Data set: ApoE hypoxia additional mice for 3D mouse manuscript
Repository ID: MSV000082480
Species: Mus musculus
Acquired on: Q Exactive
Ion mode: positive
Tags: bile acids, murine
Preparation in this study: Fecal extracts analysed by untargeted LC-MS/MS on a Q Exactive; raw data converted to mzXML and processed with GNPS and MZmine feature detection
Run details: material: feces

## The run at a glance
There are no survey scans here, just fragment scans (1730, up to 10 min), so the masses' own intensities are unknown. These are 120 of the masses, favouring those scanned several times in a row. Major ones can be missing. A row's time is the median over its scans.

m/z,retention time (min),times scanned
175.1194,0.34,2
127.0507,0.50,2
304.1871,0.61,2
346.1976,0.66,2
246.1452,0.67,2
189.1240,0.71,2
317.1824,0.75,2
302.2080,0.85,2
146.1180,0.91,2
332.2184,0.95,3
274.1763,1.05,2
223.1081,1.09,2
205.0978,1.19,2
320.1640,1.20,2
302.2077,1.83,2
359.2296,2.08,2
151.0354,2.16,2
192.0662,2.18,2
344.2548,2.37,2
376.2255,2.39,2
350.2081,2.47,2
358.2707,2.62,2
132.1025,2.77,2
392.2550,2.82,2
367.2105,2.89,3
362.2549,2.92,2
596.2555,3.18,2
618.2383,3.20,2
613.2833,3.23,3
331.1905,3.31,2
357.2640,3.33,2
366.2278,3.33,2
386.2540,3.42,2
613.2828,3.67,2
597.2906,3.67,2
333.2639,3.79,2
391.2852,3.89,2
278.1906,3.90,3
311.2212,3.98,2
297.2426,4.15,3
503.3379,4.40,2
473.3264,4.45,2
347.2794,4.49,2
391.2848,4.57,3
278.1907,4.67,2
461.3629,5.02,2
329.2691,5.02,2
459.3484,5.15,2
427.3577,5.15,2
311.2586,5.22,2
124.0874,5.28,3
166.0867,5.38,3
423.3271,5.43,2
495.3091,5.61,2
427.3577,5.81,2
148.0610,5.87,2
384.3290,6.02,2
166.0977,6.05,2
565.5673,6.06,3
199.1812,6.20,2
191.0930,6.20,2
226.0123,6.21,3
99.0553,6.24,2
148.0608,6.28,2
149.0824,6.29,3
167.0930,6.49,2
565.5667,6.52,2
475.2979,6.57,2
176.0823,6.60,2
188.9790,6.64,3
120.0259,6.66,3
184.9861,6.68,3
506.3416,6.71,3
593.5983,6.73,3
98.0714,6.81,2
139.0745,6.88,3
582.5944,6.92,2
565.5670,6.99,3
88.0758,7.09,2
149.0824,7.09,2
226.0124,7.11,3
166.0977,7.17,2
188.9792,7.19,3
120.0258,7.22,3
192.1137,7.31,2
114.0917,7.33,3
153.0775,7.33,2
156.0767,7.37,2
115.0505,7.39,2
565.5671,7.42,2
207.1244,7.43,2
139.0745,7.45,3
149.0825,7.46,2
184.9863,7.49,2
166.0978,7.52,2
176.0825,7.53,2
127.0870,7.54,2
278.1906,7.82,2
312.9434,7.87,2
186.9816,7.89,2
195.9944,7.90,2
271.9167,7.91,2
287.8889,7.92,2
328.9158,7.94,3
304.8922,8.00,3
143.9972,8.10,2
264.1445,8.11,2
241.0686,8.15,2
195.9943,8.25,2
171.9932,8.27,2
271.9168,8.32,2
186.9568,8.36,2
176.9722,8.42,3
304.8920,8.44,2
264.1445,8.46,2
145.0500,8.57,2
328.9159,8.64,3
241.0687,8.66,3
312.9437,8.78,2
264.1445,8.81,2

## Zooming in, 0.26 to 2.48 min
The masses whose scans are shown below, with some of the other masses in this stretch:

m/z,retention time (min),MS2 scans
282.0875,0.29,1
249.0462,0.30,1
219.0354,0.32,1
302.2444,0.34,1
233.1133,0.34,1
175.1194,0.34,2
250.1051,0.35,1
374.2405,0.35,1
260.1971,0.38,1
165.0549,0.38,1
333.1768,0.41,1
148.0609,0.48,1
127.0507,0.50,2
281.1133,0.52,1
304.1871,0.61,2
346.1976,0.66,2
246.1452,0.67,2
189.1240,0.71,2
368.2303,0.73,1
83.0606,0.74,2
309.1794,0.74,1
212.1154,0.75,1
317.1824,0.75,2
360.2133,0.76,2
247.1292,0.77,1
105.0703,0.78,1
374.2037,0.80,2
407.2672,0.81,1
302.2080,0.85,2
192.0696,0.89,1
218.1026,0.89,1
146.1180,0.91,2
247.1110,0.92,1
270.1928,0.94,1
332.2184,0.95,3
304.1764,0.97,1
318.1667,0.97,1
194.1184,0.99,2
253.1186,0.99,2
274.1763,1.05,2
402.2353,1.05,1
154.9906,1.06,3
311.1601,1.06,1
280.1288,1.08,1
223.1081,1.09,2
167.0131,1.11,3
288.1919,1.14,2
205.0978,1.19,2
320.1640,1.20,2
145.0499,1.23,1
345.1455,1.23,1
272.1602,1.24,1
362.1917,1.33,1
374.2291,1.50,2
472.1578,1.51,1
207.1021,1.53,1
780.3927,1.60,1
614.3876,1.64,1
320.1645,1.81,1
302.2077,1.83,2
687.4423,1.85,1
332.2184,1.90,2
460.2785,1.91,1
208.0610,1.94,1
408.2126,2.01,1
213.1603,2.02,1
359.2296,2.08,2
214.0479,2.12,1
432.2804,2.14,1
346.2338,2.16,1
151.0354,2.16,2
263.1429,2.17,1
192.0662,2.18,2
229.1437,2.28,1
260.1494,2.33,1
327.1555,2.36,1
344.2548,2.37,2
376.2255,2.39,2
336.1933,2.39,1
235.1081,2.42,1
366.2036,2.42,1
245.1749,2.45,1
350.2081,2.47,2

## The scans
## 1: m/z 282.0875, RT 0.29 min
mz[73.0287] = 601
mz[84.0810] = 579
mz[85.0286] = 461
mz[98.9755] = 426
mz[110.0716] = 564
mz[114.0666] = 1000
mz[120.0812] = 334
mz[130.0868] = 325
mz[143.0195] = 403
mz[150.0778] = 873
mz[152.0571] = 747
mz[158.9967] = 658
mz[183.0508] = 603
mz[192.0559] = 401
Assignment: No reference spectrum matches. No formula scored well. Fragments with one fitting formula: 150.0778 C6H8N5+, 130.0868 C6H12NO2+, 120.0812 C8H10N+, 114.0666 C4H8N3O+, 110.0716 C5H8N3+, 85.0286 C4H5O2+, 84.0810 C5H10N+, 73.0287 C3H5O2+.

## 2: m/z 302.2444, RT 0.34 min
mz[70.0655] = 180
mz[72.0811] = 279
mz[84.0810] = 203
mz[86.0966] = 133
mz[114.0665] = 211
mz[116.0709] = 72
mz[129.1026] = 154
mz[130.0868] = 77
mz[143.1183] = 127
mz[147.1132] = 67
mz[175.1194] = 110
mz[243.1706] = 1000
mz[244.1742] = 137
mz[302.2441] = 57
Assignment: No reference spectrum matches. Tentative formulas, best first: C15H32N3O3+ 0.45. Precursor loses C3H9N to 243.1706. Fragments with one fitting formula: 147.1132 C6H15N2O2+, 143.1183 C7H15N2O+, 130.0868 C6H12NO2+, 129.1026 C6H13N2O+, 116.0709 C5H10NO2+, 114.0665 C4H8N3O+, 86.0966 C5H12N+, 84.0810 C5H10N+, 72.0811 C4H10N+, 70.0655 C4H8N+.

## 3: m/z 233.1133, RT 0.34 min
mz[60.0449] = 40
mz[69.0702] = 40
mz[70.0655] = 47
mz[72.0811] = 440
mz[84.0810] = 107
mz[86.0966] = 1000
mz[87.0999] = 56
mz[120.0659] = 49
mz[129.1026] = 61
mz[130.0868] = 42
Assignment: Ion C9H17N2O5+, likely [M+H]+ of C9H16N2O5; structure open. Estimated probability 0.99.
Peaks: 60.0449 = C2H6NO+ | 69.0702 = C5H9+ | 70.0655 = C4H8N+ | 72.0811 = C4H10N+ | 84.0810 = C5H10N+ | 86.0966 = C5H12N+ | 120.0659 = C4H10NO3+ | 129.1026 = C6H13N2O+ | 130.0868 = C6H12NO2+

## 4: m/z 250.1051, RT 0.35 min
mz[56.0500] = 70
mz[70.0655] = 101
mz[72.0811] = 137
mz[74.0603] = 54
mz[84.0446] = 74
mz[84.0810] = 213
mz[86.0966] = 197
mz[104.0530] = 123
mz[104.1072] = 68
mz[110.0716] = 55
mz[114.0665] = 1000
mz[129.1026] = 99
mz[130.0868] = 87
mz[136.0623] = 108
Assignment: Best ion formula, uncertain: C11H17NNaO4+. Another ion of the same compound would help confirm this.

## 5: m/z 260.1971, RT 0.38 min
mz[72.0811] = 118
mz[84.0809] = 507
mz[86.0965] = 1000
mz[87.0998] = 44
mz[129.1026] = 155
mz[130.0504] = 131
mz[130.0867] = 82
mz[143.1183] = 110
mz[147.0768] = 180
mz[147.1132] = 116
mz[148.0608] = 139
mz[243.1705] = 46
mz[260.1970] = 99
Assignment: The ion is C12H26N3O3+. Estimated probability 1.00. Class: Carboxylic acids and derivatives.
Peaks: 72.0811 = C4H10N+ | 84.0809 = C5H10N+ | 86.0965 = C5H12N+ | 129.1026 = C6H13N2O+ | 130.0504 = C5H8NO3+ | 130.0867 = C6H12NO2+ | 143.1183 = C7H15N2O+ | 147.0768 = C5H11N2O3+ | 147.1132 = C6H15N2O2+ | 243.1705 = C12H23N2O3+ | 260.1970 = precursor

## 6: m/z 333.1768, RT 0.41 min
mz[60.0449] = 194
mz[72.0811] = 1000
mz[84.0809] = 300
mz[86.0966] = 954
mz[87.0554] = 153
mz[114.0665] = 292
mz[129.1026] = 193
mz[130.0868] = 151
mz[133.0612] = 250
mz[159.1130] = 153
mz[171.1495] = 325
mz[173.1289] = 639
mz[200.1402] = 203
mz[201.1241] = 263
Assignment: Ion C13H25N4O6+, likely [M+H]+ of C13H24N4O6; structure open. Estimated probability 1.00.
Peaks: 60.0449 = C2H6NO+ | 72.0811 = C4H10N+ | 84.0809 = C5H10N+ | 86.0966 = C5H12N+ | 87.0554 = C3H7N2O+ | 114.0665 = C4H8N3O+ | 129.1026 = C6H13N2O+ | 130.0868 = C6H12NO2+ | 133.0612 = C4H9N2O3+ | 159.1130 = C7H15N2O2+ | 171.1495 = C9H19N2O+ | 173.1289 = C8H17N2O2+ | 200.1402 = C9H18N3O2+ | 201.1241 = C9H17N2O3+

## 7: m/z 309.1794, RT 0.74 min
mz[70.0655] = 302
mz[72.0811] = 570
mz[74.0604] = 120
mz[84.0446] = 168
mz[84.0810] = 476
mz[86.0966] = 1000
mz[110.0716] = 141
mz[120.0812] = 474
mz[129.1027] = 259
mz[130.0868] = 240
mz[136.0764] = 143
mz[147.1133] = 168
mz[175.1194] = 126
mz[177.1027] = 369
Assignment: Ion C16H25N2O4+, likely [M+H]+ of C16H24N2O4; structure open. Estimated probability 0.71.
Peaks: 70.0655 = C4H8N+ | 72.0811 = C4H10N+ | 74.0604 = C3H8NO+ | 84.0446 = C4H6NO+ | 84.0810 = C5H10N+ | 86.0966 = C5H12N+ | 120.0812 = C8H10N+ | 129.1027 = C6H13N2O+ | 130.0868 = C6H12NO2+ | 136.0764 = C8H10NO+ | 147.1133 = C6H15N2O2+ | 177.1027 = C10H13N2O+

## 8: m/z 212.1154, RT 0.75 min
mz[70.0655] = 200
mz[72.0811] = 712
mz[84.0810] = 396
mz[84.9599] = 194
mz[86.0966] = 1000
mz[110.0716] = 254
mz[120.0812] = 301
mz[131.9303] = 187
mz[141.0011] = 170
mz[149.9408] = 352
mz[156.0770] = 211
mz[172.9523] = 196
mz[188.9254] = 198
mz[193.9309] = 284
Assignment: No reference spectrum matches. No formula scored well. Fragments with one fitting formula: 156.0770 C6H10N3O2+, 120.0812 C8H10N+, 110.0716 C5H8N3+, 86.0966 C5H12N+, 84.0810 C5H10N+, 72.0811 C4H10N+, 70.0655 C4H8N+.

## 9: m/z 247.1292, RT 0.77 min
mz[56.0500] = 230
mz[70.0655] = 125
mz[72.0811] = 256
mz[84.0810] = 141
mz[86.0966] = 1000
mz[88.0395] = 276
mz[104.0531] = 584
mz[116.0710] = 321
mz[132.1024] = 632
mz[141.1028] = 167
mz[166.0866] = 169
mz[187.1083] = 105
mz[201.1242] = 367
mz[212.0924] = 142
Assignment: [M+H]+ of C10H18N2O5; a weak lead is Asp-Ile, CCC(C)C(NC(=O)C(N)CC(=O)O)C(=O)O or something close to it. Estimated probability 0.63. Class: Carboxylic acids and derivatives.
Peaks: 56.0500 = C3H6N+ | 70.0655 = C4H8N+ | 72.0811 = C4H10N+ | 84.0810 = C5H10N+ | 86.0966 = C5H12N+ | 88.0395 = C3H6NO2+ | 116.0710 = C5H10NO2+ | 132.1024 = C6H14NO2+ | 141.1028 = C7H13N2O+ | 166.0866 = C9H12NO2+ | 187.1083 = C8H15N2O3+ | 201.1242 = C9H17N2O3+ | 212.0924 = C10H14NO4+

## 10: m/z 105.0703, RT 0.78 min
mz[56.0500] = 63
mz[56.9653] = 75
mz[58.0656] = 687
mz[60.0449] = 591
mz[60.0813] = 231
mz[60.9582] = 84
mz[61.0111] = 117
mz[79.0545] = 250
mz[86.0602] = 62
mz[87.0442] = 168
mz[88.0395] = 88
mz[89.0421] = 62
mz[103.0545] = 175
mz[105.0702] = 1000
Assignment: Best ion formula, uncertain: C8H9+. Possibly formed in the source.

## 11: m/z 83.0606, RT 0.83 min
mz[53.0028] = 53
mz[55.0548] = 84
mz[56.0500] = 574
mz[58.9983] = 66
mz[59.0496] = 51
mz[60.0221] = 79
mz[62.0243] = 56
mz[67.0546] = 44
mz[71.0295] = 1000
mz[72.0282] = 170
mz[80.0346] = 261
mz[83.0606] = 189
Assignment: The ion is C4H7N2+. A better scan would help confirm this. Much of the strong signal is not assigned to this ion.

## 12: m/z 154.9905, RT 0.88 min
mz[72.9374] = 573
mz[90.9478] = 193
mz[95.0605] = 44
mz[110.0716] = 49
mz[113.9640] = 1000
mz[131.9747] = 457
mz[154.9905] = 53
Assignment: Reads as inorganic or metal-containing ion. Estimated probability 0.80.

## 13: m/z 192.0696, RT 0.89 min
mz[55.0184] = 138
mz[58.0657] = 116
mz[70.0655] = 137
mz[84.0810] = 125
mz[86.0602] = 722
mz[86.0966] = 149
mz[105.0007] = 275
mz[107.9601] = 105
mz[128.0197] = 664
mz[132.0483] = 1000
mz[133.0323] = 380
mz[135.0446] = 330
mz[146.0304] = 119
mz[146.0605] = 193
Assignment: Likely 3-(2-acetamidoethylsulfanyl)propanoic acid, CC(=O)NCCSCCC(=O)O (C7H13NO3S, [M+H]+). Estimated probability 0.73.
Peaks: 55.0184 = C3H3O+ | 58.0657 = C3H8N+ | 70.0655 = C4H8N+ | 84.0810 = C5H10N+ | 86.0602 = C4H8NO+ (*CCNC(C)=O) | 86.0966 = C5H12N+ | 105.0007 = C3H5O2S+ | 132.0483 = C5H10NOS+ (*CSCCNC(C)=O) | 133.0323 = C5H9O2S+ (*CCSCCC(=O)O)
Ranked candidates for C7H13NO3S [M+H]+: 73% 3-(2-acetamidoethylsulfanyl)propanoic acid, CC(=O)NCCSCCC(=O)O | 27% none of these

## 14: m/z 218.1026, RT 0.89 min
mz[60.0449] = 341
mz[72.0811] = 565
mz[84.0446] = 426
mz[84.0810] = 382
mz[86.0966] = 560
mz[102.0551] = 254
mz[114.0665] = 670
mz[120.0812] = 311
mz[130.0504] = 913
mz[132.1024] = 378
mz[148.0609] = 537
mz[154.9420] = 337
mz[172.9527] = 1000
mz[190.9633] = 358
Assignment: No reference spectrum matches. No formula scored well. Precursor loses C3H2O3 to 132.1024. Fragments with one fitting formula: 148.0609 C5H10NO4+, 132.1024 C6H14NO2+, 130.0504 C5H8NO3+, 114.0665 C4H8N3O+, 102.0551 C4H8NO2+, 86.0966 C5H12N+, 84.0810 C5H10N+, 84.0446 C4H6NO+, 72.0811 C4H10N+, 60.0449 C2H6NO+.

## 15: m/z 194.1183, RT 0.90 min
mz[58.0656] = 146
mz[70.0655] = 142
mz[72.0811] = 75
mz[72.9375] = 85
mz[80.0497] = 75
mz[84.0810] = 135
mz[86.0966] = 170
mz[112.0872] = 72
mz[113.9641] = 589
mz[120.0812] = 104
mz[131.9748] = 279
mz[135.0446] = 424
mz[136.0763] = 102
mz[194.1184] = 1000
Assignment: Ion C11H16NO2+, likely [M+H]+ of C11H15NO2; structure open. Estimated probability 0.71.
Peaks: 58.0656 = C3H8N+ | 70.0655 = C4H8N+ | 72.0811 = C4H10N+ | 80.0497 = C5H6N+ | 84.0810 = C5H10N+ | 86.0966 = C5H12N+ | 120.0812 = C8H10N+ | 135.0446 = C8H7O2+ | 136.0763 = C8H10NO+ | 194.1184 = precursor

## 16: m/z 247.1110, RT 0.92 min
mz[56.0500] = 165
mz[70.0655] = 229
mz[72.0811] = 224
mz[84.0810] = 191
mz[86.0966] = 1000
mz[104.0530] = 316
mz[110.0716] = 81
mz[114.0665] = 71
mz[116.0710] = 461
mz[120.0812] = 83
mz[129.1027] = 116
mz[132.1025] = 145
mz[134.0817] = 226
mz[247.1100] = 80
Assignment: [M+H]+ of C10H18N2O3S; probably Methionylproline, CSCCC(N)C(=O)N1CCCC1C(=O)O or a near isomer. Estimated probability 0.73.
Peaks: 56.0500 = C3H6N+ | 70.0655 = C4H8N+ | 72.0811 = C4H10N+ | 84.0810 = C5H10N+ | 86.0966 = C5H12N+ | 104.0530 = C4H10NS+ | 116.0710 = C5H10NO2+ | 120.0812 = C8H10N+ | 129.1027 = C6H13N2O+ | 132.1025 = C6H14NO2+ | 134.0817 = C5H12NO3+ | 247.1100 = precursor

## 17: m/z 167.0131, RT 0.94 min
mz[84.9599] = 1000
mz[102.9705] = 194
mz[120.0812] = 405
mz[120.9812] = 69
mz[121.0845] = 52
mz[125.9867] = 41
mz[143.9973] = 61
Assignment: Likely calcium adduct ion: CaC5H7N2O2+. Estimated probability 0.86.

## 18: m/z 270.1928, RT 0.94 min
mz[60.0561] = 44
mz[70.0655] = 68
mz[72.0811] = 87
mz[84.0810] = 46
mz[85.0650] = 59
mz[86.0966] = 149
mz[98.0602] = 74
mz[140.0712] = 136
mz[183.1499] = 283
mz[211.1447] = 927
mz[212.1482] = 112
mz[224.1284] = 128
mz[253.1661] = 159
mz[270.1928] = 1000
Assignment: [M+H]+ of C12H23N5O2; a weak lead is cyclo(L-Leu-Arg), CC(C)CC1NC(=O)C(CCCNC(=N)N)NC1=O or something close to it. Estimated probability 0.50.
Peaks: 70.0655 = C4H8N+ | 72.0811 = C4H10N+ | 84.0810 = C5H10N+ | 85.0650 = C5H9O+ | 86.0966 = C5H12N+ | 98.0602 = C5H8NO+ | 140.0712 = C7H10NO2+ | 183.1499 = C10H19N2O+ | 211.1447 = C11H19N2O2+ | 224.1284 = C10H16N4O2+• | 253.1661 = C12H21N4O2+ | 270.1928 = precursor
Ranked candidates for C12H23N5O2 [M+H]+: 36% cyclo(L-Leu-Arg), CC(C)CC1NC(=O)C(CCCNC(=N)N)NC1=O | 8% CCC(C)C1NC(=O)C(CCCNC(=N)N)NC1=O (in silico) | 56% none of these

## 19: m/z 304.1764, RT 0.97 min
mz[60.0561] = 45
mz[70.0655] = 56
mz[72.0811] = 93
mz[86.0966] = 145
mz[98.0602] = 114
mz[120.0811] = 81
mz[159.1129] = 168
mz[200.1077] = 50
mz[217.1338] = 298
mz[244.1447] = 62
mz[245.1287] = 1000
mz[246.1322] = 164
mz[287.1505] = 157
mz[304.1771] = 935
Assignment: [M+H]+ of C15H21N5O2; probably N=C(N)NCCCC1NC(=O)C(Cc2ccccc2)NC1=O or a near isomer. Estimated probability 0.75.
Peaks: 70.0655 = C4H8N+ | 72.0811 = C4H10N+ | 86.0966 = C5H12N+ | 98.0602 = C5H8NO+ | 120.0811 = C8H10N+ | 159.1129 = C7H15N2O2+ | 200.1077 = C13H14NO+ | 217.1338 = C13H17N2O+ | 244.1447 = C14H18N3O+ | 245.1287 = C14H17N2O2+ | 287.1505 = C15H19N4O2+ | 304.1771 = precursor

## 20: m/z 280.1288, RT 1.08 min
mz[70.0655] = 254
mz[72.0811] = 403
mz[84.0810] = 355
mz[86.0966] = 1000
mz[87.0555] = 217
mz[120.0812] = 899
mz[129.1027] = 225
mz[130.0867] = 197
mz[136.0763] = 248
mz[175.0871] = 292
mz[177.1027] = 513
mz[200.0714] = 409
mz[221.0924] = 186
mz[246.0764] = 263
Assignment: [M+H]+ of C13H17N3O4; probably asparaginyl-phenylalanine, NC(=O)CC(N)C(=O)NC(Cc1ccccc1)C(=O)O or a near isomer. Estimated probability 0.87.
Peaks: 70.0655 = C4H8N+ | 72.0811 = C4H10N+ | 84.0810 = C5H10N+ | 86.0966 = C5H12N+ | 87.0555 = C3H7N2O+ | 120.0812 = C8H10N+ | 129.1027 = C6H13N2O+ | 130.0867 = C6H12NO2+ | 136.0763 = C8H10NO+ | 175.0871 = C10H11N2O+ | 177.1027 = C10H13N2O+ | 200.0714 = C12H10NO2+ | 221.0924 = C11H13N2O3+

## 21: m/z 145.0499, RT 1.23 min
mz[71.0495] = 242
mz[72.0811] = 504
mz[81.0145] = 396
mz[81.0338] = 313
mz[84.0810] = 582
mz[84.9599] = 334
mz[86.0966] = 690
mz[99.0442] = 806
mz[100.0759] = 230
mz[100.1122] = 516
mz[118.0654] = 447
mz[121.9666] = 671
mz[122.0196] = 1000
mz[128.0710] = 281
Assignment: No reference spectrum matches. No formula scored well. Precursor loses CH2O2 to 99.0442, CH2O2 + H2O to 81.0338, C2H2O3 to 71.0495. Fragments with one fitting formula: 99.0442 C5H7O2+, 81.0338 C5H5O+, 71.0495 C4H7O+.

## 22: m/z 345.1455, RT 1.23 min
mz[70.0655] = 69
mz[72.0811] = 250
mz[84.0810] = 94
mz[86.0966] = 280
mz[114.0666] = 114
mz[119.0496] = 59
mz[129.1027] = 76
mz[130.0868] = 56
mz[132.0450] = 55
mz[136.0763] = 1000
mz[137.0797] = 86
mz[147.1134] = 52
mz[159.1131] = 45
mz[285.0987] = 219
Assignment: [M+H]+ of C18H20N2O5; probably Tyr-Tyr, NC(Cc1ccc(O)cc1)C(=O)NC(Cc1ccc(O)cc1)C(=O)O or a near isomer. Estimated probability 0.88. Class: Carboxylic acids and derivatives.
Peaks: 70.0655 = C4H8N+ | 72.0811 = C4H10N+ | 84.0810 = C5H10N+ | 86.0966 = C5H12N+ | 119.0496 = C8H7O+ | 129.1027 = C6H13N2O+ | 130.0868 = C6H12NO2+ | 132.0450 = C8H6NO+ | 136.0763 = C8H10NO+ | 147.1134 = C6H15N2O2+ | 159.1131 = C7H15N2O2+

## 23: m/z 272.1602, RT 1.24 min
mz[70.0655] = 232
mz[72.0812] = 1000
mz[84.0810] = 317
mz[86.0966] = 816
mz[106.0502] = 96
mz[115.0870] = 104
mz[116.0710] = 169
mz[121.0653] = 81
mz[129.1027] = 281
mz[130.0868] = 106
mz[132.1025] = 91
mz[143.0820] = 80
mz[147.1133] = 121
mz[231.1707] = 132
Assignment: Ion C12H22N3O4+, likely [M+H]+ of C12H21N3O4; structure open. Estimated probability 0.73.
Peaks: 70.0655 = C4H8N+ | 72.0812 = C4H10N+ | 84.0810 = C5H10N+ | 86.0966 = C5H12N+ | 106.0502 = C3H8NO3+ | 115.0870 = C5H11N2O+ | 116.0710 = C5H10NO2+ | 121.0653 = C8H9O+ | 129.1027 = C6H13N2O+ | 130.0868 = C6H12NO2+ | 132.1025 = C6H14NO2+ | 143.0820 = C6H11N2O2+ | 147.1133 = C6H15N2O2+
Ranked candidates for C12H21N3O4 [M+H]+: 8% Gly-Val-Pro, CC(C)C(NC(=O)CN)C(=O)N1CCCC1C(=O)O | 3% CCC(C)C(NC(N)=O)C(=O)N1CCCC1C(=O)O (in silico) | 89% none of these

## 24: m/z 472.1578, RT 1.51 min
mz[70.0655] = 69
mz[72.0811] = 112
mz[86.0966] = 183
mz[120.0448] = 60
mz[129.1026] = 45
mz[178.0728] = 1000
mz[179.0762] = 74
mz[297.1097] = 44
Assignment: Tentatively 10-Formyldihydrofolate, Nc1nc2c(c(=O)[nH]1)N=C(CN(C=O)c1ccc(C(=O)NC(CCC(=O)O)C(=O)O)cc1)CN2 (C20H21N7O7, [M+H]+). Estimated probability 0.66.
Peaks: 70.0655 = C4H8N+ | 72.0811 = C4H10N+ | 86.0966 = C5H12N+ | 120.0448 = C7H6NO+ | 129.1026 = C6H13N2O+ | 178.0728 = C7H8N5O+
Ranked candidates for C20H21N7O7 [M+H]+: 66% 10-Formyldihydrofolate, Nc1nc2c(c(=O)[nH]1)N=C(CN(C=O)c1ccc(C(=O)NC(CCC(=O)O)C(=O)O)cc1)CN2 | 7% Nc1nc2c(c(=O)[nH]1)N=C(CNc1ccc(C(=O)NC(CCC(=O)OC=O)C(=O)O)cc1)CN2 | 5% Nc1nc2c(c(=O)[nH]1)N(C=O)C(CNc1ccc(C(=O)NC(CCC(=O)O)C(=O)O)cc1)C=N2 | 4% Nc1nc2c(c(=O)[nH]1)N=C(CNc1ccc(C(=O)N(C=O)C(CCC(=O)O)C(=O)O)cc1)CN2 | 18% none of these

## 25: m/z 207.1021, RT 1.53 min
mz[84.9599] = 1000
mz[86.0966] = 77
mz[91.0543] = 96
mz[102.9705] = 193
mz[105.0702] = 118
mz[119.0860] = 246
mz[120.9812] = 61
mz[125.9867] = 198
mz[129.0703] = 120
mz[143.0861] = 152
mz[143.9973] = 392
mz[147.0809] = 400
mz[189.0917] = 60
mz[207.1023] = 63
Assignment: Best ion formula, uncertain: C12H15O3+. Much of the strong signal is not assigned to this ion.

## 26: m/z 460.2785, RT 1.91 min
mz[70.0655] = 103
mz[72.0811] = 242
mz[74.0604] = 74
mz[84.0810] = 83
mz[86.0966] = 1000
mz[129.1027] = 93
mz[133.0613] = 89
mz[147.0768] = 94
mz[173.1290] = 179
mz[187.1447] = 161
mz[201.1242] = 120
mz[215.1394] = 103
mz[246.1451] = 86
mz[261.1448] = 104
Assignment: Ion C20H38N5O7+, likely [M+H]+ of C20H37N5O7; structure open. Estimated probability 0.81.
Peaks: 70.0655 = C4H8N+ | 72.0811 = C4H10N+ | 74.0604 = C3H8NO+ | 84.0810 = C5H10N+ | 86.0966 = C5H12N+ | 129.1027 = C6H13N2O+ | 133.0613 = C4H9N2O3+ | 147.0768 = C5H11N2O3+ | 173.1290 = C8H17N2O2+ | 187.1447 = C9H19N2O2+ | 201.1242 = C9H17N2O3+ | 215.1394 = C10H19N2O3+ | 246.1451 = C10H20N3O4+ | 261.1448 = C11H21N2O5+

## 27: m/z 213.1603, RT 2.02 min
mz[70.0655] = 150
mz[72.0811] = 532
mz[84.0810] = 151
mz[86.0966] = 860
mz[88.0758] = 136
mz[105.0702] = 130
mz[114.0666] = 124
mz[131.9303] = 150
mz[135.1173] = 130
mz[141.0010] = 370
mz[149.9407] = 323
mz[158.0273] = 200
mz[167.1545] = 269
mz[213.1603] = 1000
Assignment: Best ion formula, uncertain: C11H21N2O2+. Estimated probability 0.69.
Peaks: 70.0655 = C4H8N+ | 72.0811 = C4H10N+ | 84.0810 = C5H10N+ | 86.0966 = C5H12N+ | 88.0758 = C4H10NO+ | 105.0702 = C8H9+ | 135.1173 = C10H15+ | 167.1545 = C10H19N2+ | 213.1603 = precursor

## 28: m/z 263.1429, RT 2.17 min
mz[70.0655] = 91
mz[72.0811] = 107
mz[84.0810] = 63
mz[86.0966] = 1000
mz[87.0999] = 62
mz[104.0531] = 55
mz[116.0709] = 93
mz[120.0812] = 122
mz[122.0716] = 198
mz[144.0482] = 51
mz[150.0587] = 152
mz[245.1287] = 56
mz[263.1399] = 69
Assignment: [M+H]+ of C11H22N2O3S; probably Leu-met, CSCCC(NC(=O)C(N)CC(C)C)C(=O)O or a near isomer. Estimated probability 0.76.
Peaks: 70.0655 = C4H8N+ | 72.0811 = C4H10N+ | 84.0810 = C5H10N+ | 86.0966 = C5H12N+ | 104.0531 = C4H10NS+ | 116.0709 = C5H10NO2+ | 120.0812 = C8H10N+ | 144.0482 = C6H10NOS+ | 150.0587 = C5H12NO2S+
Ranked candidates for C11H22N2O3S [M+H]+: 41% Leu-met, CSCCC(NC(=O)C(N)CC(C)C)C(=O)O | 8% H-Ile-Met-OH, CCC(C)C(N)C(=O)NC(CCSC)C(=O)O | 51% none of these

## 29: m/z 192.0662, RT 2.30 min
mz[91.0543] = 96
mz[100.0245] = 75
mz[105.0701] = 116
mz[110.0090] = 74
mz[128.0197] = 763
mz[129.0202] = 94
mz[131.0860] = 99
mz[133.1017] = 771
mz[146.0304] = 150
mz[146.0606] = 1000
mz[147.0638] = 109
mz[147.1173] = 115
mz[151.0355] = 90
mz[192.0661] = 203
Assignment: The ion is C10H10NO3+. A better scan would help confirm this. Much of the strong signal is not assigned to this ion.

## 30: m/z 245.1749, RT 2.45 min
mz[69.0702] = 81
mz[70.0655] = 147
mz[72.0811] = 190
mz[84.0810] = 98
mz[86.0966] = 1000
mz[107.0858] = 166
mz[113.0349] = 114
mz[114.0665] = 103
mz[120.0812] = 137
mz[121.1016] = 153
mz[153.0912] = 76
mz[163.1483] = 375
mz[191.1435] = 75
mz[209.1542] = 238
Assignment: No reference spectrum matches. No formula scored well. Precursor loses 2 H2O to 209.1542. Fragments with one fitting formula: 120.0812 C8H10N+, 86.0966 C5H12N+, 84.0810 C5H10N+, 72.0811 C4H10N+, 70.0655 C4H8N+, 69.0702 C5H9+.

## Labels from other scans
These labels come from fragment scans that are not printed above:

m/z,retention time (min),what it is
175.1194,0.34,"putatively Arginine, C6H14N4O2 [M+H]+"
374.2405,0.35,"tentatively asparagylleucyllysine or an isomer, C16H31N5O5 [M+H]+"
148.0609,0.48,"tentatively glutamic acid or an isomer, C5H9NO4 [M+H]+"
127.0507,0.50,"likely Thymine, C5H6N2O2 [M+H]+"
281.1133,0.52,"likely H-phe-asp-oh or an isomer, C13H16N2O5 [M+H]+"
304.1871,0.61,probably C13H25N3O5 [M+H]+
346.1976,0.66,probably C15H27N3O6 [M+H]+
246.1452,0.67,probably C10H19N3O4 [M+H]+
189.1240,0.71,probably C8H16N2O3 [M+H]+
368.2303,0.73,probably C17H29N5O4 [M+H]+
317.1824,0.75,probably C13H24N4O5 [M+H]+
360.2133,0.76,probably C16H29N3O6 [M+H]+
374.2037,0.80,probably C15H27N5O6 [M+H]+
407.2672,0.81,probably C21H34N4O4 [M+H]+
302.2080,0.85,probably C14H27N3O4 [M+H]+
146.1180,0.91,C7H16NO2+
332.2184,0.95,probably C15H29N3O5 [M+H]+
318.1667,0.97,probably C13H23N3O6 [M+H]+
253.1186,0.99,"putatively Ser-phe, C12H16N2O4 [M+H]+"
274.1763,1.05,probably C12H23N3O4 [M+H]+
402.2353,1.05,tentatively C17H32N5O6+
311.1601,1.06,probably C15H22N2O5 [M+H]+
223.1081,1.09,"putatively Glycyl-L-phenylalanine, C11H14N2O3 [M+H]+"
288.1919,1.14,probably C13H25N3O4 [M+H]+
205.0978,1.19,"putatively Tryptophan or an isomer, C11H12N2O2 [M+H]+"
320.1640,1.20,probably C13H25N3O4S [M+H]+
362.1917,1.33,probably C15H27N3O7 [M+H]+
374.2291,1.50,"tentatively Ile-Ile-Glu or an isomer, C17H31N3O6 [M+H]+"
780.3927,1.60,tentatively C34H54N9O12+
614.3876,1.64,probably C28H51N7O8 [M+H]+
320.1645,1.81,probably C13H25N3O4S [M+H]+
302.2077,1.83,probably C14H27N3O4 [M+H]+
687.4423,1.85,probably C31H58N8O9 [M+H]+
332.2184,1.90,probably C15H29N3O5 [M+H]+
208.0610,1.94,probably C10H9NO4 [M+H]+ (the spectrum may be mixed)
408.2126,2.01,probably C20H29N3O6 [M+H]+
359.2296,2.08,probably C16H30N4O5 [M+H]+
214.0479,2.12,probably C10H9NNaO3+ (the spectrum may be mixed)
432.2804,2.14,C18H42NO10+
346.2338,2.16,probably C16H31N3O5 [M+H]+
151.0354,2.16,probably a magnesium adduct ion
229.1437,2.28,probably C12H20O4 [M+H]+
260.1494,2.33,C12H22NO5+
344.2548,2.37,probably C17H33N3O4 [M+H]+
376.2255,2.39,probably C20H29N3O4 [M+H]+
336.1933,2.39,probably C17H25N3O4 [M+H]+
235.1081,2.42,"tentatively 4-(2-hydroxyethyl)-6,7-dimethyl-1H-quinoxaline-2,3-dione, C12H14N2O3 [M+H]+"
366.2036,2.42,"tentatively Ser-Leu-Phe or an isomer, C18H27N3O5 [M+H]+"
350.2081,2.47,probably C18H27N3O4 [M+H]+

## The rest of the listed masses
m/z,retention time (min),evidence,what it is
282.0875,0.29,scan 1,unknown
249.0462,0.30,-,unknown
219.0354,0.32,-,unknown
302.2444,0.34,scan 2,unknown
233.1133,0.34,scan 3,probably C9H16N2O5 [M+H]+
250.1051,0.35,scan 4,tentatively C11H17NNaO4+
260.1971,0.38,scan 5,C12H26N3O3+
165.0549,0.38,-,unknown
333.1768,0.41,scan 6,probably C13H24N4O6 [M+H]+
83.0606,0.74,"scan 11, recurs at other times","probably C4H7N2+ (the spectrum may be mixed) (perhaps background, or a peak's tail)"
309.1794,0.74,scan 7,probably C16H24N2O4 [M+H]+
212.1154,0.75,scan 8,unknown
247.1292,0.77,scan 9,"tentatively Asp-Ile or an isomer, C10H18N2O5 [M+H]+"
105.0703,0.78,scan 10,tentatively C8H9+
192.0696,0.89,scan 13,"likely 3-(2-acetamidoethylsulfanyl)propanoic acid, C7H13NO3S [M+H]+"
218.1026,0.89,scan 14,unknown
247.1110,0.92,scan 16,"likely Methionylproline or an isomer, C10H18N2O3S [M+H]+"
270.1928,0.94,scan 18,"tentatively cyclo(L-Leu-Arg) or an isomer, C12H23N5O2 [M+H]+"
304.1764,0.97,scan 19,"likely N=C(N)NCCCC1NC(=O)C(Cc2ccccc2)NC1=O or an isomer, C15H21N5O2 [M+H]+"
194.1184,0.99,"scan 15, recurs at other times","probably C11H15NO2 [M+H]+ (perhaps background, or a peak's tail)"
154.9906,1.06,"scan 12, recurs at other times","probably an inorganic or metal-containing ion (perhaps background, or a peak's tail)"
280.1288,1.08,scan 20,"likely asparaginyl-phenylalanine or an isomer, C13H17N3O4 [M+H]+"
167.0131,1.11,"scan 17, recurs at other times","probably a calcium adduct ion (perhaps background, or a peak's tail)"
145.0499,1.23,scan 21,unknown
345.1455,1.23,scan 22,"likely Tyr-Tyr or an isomer, C18H20N2O5 [M+H]+"
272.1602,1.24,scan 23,probably C12H21N3O4 [M+H]+
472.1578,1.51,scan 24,"tentatively 10-Formyldihydrofolate, C20H21N7O7 [M+H]+"
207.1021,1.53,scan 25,tentatively C12H15O3+ (the spectrum may be mixed)
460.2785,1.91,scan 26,probably C20H37N5O7 [M+H]+
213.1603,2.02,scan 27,tentatively C11H21N2O2+
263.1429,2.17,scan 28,"likely Leu-met or an isomer, C11H22N2O3S [M+H]+"
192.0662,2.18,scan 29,probably C10H10NO3+ (the spectrum may be mixed)
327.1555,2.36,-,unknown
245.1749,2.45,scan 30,unknown